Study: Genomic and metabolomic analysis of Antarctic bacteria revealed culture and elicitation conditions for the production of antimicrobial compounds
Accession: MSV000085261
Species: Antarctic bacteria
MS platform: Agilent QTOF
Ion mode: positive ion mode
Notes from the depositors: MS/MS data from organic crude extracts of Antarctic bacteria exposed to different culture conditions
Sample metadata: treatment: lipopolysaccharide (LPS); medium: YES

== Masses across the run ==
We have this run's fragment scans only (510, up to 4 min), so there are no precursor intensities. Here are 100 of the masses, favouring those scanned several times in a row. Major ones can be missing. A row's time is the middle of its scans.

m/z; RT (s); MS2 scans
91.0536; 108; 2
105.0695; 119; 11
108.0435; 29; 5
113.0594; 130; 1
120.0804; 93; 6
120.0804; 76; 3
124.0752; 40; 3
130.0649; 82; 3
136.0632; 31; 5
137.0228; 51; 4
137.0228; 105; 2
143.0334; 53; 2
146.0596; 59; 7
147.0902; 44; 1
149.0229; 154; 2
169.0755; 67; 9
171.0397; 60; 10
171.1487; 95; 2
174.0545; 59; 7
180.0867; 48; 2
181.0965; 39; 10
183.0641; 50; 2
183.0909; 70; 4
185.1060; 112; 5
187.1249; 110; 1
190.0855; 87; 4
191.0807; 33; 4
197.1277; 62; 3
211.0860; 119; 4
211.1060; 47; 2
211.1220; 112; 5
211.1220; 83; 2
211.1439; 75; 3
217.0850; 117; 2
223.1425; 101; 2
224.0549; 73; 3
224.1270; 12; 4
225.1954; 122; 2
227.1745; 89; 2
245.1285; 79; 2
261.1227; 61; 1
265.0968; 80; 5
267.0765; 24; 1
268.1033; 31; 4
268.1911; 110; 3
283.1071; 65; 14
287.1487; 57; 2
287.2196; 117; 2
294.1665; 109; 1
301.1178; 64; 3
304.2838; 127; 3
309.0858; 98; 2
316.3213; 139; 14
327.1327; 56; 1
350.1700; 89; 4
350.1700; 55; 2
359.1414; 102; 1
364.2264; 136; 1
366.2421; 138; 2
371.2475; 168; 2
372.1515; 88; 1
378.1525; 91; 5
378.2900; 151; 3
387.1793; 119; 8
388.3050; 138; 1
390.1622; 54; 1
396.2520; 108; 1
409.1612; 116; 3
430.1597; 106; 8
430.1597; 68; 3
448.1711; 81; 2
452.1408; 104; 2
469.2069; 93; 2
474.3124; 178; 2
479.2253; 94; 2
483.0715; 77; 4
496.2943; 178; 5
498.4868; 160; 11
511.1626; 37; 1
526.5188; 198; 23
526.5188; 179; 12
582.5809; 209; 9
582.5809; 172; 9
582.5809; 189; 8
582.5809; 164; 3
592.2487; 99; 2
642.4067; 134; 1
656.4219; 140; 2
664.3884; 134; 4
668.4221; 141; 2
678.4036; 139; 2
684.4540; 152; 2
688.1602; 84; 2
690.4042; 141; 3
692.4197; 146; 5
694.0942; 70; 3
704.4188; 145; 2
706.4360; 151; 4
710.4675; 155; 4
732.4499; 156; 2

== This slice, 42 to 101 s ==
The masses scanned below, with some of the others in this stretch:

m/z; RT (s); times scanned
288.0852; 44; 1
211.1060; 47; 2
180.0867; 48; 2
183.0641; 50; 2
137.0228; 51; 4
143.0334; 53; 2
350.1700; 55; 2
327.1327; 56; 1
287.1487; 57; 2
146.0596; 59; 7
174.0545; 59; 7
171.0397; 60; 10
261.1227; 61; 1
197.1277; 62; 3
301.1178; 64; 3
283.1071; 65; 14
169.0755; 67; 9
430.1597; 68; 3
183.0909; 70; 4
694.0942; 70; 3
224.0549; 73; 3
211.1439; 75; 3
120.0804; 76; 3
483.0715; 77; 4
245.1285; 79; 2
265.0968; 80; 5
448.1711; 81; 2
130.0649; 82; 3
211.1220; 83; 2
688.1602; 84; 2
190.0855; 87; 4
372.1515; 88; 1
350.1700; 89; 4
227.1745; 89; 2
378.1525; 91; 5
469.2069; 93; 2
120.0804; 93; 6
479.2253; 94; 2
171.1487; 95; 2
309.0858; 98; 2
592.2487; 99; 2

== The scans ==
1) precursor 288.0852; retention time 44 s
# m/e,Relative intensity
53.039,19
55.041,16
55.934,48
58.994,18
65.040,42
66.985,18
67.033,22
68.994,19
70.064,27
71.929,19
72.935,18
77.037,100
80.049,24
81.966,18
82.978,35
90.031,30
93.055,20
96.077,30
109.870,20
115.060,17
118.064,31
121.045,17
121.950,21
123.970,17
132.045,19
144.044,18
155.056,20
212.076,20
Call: Best ion formula, uncertain: C15H14NO5+.

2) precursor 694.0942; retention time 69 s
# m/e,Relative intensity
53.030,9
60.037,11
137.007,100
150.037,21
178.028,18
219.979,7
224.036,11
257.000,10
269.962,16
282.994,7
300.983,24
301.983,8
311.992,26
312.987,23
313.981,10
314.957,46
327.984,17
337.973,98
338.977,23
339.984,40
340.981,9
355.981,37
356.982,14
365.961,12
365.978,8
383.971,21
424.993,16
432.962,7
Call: Likely inorganic or metal-containing ion.

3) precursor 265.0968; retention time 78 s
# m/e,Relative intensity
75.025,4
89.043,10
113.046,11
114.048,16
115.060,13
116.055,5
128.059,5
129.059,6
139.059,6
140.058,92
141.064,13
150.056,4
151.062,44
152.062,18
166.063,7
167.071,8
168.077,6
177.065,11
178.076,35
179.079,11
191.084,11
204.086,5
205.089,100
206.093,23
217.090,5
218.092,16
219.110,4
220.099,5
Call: Ion C16H13N2O2+, likely [M+H]+ of C16H12N2O2; structure open. A better scan would help confirm this.
Peaks: 150.056: C8H8NO2+ | 166.063: C12H8N+ (loss of C4H5NO2) | 177.065: C9H9N2O2+ (loss of C7H4) | 191.084: C15H11+ (loss of CH2N2O2)

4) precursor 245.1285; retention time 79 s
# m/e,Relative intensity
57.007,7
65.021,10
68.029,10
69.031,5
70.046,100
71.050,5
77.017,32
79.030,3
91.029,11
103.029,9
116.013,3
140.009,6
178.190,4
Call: Best ion formula, uncertain: C14H17N2O2+. A better scan would help confirm this. Much of the strong signal is not assigned to this ion.

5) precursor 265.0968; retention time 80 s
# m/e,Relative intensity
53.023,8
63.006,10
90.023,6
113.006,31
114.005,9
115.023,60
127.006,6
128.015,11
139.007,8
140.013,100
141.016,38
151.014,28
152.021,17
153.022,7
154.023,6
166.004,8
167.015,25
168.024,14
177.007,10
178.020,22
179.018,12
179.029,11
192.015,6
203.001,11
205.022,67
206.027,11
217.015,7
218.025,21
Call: Best ion formula, uncertain: C16H13N2O2+. A better scan would help confirm this. Much of the strong signal is not assigned to this ion.

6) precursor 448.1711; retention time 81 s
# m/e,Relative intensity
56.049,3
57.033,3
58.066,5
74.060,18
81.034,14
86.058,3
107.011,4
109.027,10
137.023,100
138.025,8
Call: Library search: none. Tentative formulas, best first: C21H26N3O8+ 0.11. Low-mass fragments fit 74.060 C3H8NO+, 58.066 C3H8N+.

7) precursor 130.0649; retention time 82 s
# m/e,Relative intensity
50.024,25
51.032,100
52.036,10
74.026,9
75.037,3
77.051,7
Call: The ion is C9H8N+. A better scan would help confirm this. Much of the strong signal is not assigned to this ion.

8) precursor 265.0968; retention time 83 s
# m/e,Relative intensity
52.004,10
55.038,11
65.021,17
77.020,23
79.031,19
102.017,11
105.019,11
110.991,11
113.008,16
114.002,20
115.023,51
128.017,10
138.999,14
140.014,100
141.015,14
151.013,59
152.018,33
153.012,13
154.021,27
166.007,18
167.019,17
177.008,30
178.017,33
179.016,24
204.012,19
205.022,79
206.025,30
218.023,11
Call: Best ion formula, uncertain: C16H13N2O2+. A better scan would help confirm this. Much of the strong signal is not assigned to this ion.

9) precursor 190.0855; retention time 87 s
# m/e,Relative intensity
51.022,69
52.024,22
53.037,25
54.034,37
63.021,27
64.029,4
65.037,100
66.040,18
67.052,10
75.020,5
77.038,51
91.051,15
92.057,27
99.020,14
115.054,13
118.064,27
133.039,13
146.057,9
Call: Best ion formula, uncertain: C11H12NO2+.
Peaks: 51.022: C4H3+ | 53.037: C4H5+ | 54.034: C3H4N+ | 63.021: C5H3+ | 67.052: C5H7+ | 77.038: C6H5+ | 115.054: C9H7+ (loss of C2H5NO2) | 118.064: C8H8N+ (loss of C3H4O2)

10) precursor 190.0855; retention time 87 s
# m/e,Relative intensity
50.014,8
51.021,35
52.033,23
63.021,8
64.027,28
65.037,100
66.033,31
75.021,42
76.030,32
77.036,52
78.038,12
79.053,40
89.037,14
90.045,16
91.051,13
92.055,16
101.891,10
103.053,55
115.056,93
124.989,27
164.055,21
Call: Ion C11H12NO2+, likely [M+H]+ of C11H11NO2; structure open. Much of the strong signal is not assigned to this ion.

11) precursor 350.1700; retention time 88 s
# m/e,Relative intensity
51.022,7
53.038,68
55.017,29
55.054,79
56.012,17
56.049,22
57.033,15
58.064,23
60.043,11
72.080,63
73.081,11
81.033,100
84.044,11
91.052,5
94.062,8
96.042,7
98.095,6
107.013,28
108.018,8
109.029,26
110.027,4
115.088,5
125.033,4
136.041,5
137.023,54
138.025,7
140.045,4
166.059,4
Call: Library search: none. Tentative formulas, best first: C17H24N3O5+ 0.26. Low-mass fragments fit 98.095 C6H12N+, 72.080 C4H10N+, 60.043 C2H6NO+, 58.064 C3H8N+, 57.033 C3H5O+, 56.049 C3H6N+, 56.012 C2H2NO+, 55.054 C4H7+, 55.017 C3H3O+.

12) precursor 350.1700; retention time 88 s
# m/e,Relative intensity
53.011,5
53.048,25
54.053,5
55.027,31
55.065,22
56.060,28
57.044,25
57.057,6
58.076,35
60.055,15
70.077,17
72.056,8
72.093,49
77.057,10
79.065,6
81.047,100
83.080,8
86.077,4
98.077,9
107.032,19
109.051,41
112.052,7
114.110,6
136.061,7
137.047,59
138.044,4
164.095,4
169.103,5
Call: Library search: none. Formula: undetermined. Low-mass fragments fit 57.044 C2H5N2+, 55.027 C2H3N2+.

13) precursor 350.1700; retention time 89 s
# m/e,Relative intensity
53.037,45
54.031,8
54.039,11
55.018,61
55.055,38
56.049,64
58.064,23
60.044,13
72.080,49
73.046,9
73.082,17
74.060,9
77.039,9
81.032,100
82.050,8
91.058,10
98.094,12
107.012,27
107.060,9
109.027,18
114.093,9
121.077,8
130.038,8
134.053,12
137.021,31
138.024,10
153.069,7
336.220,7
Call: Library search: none. Tentative formulas, best first: C17H24N3O5+ 0.17. Low-mass fragments fit 77.039 C6H5+, 74.060 C3H8NO+, 72.080 C4H10N+, 60.044 C2H6NO+, 58.064 C3H8N+, 56.049 C3H6N+, 55.055 C4H7+, 55.018 C3H3O+.

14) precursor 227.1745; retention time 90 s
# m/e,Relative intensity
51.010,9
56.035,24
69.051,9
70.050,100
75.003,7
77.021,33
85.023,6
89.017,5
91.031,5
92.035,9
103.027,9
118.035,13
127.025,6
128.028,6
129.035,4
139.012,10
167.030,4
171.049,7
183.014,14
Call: Best ion formula, uncertain: C12H23N2O2+. A better scan would help confirm this. Much of the strong signal is not assigned to this ion.

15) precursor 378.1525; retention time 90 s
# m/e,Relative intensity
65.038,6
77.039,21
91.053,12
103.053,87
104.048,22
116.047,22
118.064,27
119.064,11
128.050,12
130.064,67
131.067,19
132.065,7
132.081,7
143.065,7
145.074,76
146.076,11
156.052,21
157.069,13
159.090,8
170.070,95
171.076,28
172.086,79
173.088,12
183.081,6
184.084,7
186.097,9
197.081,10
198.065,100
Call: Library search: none. Formula: undetermined. Low-mass fragments fit 132.081 C9H10N+, 128.050 C9H6N+, 77.039 C6H5+.

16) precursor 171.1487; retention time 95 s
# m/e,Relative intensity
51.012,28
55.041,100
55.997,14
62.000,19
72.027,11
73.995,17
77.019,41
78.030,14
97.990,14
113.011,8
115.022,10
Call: The ion is C9H19N2O+. A better scan would help confirm this. Much of the strong signal is not assigned to this ion.

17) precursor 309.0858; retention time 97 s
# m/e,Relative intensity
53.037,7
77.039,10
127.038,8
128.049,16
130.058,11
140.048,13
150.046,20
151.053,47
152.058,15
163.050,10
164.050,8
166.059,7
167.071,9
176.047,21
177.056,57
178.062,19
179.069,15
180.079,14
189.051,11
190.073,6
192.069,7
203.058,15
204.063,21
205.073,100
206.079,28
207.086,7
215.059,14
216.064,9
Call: Ion C17H13N2O4+, likely [M+H]+ of C17H12N2O4; structure open.
Peaks: 53.037: C4H5+ | 77.039: C6H5+ | 127.038: C6H7O3+ | 128.049: C9H6N+ | 140.048: C10H6N+ | 151.053: C12H7+ | 163.050: C8H7N2O2+ | 177.056: C10H9O3+ | 180.079: C13H10N+ | 204.063: C11H10NO3+ | 216.064: C12H10NO3+ (loss of C5H3NO)
Structure candidates for C17H12N2O4 [M+H]+, most likely first: Flazin, O=C(O)c1cc2c([nH]c3ccccc32)c(-c2ccc(CO)o2)n1, p=0.36 | O=C(O)C(=Cc1c[nH]c2ncccc12)c1ccc2c(c1)OCO2, p=0.04 | other, p=0.60

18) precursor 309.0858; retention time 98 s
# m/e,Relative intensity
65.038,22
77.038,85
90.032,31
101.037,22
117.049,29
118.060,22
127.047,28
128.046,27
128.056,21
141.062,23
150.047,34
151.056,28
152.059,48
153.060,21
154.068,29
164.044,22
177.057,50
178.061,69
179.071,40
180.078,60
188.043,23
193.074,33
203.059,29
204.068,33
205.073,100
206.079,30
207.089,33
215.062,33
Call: The ion is C17H13N2O4+. A better scan would help confirm this.

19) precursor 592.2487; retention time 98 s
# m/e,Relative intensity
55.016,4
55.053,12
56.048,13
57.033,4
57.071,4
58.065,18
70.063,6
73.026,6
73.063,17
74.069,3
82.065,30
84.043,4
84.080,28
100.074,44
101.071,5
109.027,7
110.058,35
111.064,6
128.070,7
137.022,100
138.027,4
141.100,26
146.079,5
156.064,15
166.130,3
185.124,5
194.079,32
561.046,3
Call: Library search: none. Formula: undetermined. Low-mass fragments fit 146.079 C6H12NO3+, 101.071 C4H9N2O+, 84.080 C5H10N+, 82.065 C5H8N+, 58.065 C3H8N+, 56.048 C3H6N+, 55.053 C4H7+.

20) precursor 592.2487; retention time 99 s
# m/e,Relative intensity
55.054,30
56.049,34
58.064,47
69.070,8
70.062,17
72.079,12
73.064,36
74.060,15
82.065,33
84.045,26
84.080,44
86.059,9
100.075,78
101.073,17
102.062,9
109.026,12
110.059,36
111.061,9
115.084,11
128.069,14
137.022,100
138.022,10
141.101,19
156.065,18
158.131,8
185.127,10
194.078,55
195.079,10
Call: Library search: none. Formula: undetermined. Low-mass fragments fit 86.059 C4H8NO+, 84.080 C5H10N+, 84.045 C4H6NO+, 82.065 C5H8N+, 74.060 C3H8NO+, 69.070 C5H9+, 58.064 C3H8N+, 56.049 C3H6N+, 55.054 C4H7+.

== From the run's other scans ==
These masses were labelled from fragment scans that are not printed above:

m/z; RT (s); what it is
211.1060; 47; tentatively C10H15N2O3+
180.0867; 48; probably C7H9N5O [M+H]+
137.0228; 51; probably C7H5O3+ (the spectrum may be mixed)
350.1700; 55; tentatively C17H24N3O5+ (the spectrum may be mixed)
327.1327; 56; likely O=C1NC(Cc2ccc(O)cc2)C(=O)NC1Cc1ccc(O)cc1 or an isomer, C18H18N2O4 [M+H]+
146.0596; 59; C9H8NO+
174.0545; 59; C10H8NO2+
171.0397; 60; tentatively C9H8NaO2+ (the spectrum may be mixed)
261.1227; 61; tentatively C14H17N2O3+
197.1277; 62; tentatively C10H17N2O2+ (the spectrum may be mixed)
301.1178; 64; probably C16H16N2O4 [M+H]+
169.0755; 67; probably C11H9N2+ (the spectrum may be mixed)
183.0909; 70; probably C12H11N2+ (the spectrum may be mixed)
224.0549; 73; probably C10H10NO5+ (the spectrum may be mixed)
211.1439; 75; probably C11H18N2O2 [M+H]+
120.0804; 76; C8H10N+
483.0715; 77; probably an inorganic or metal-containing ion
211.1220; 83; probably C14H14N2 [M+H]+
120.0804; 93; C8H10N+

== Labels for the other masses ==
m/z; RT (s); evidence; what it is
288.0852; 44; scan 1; tentatively C15H14NO5+
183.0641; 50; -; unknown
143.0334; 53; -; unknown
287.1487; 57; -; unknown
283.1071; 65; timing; probably [M+H-H2O]+ of the molecule that gives 301.1178 (C16H16N2O4)
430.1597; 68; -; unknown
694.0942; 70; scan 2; probably an inorganic or metal-containing ion
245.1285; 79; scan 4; tentatively C14H17N2O2+ (the spectrum may be mixed)
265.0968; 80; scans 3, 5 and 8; probably C16H12N2O2 [M+H]+
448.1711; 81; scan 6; unknown
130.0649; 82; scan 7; probably C9H8N+ (the spectrum may be mixed)
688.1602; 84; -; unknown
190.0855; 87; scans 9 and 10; probably C11H11NO2 [M+H]+ (the spectrum may be mixed)
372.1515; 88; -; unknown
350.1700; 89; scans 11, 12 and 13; unknown
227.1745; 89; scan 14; tentatively C12H23N2O2+ (the spectrum may be mixed)
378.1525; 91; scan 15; unknown
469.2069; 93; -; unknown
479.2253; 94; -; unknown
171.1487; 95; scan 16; probably C9H19N2O+ (the spectrum may be mixed)
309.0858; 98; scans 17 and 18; probably C17H12N2O4 [M+H]+
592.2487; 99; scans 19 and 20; unknown

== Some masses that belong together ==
- At 64 s, 2 masses probably come from one molecule, C16H16N2O4: 301.1178 [M+H]+ and 283.1071 [M+H-H2O]+.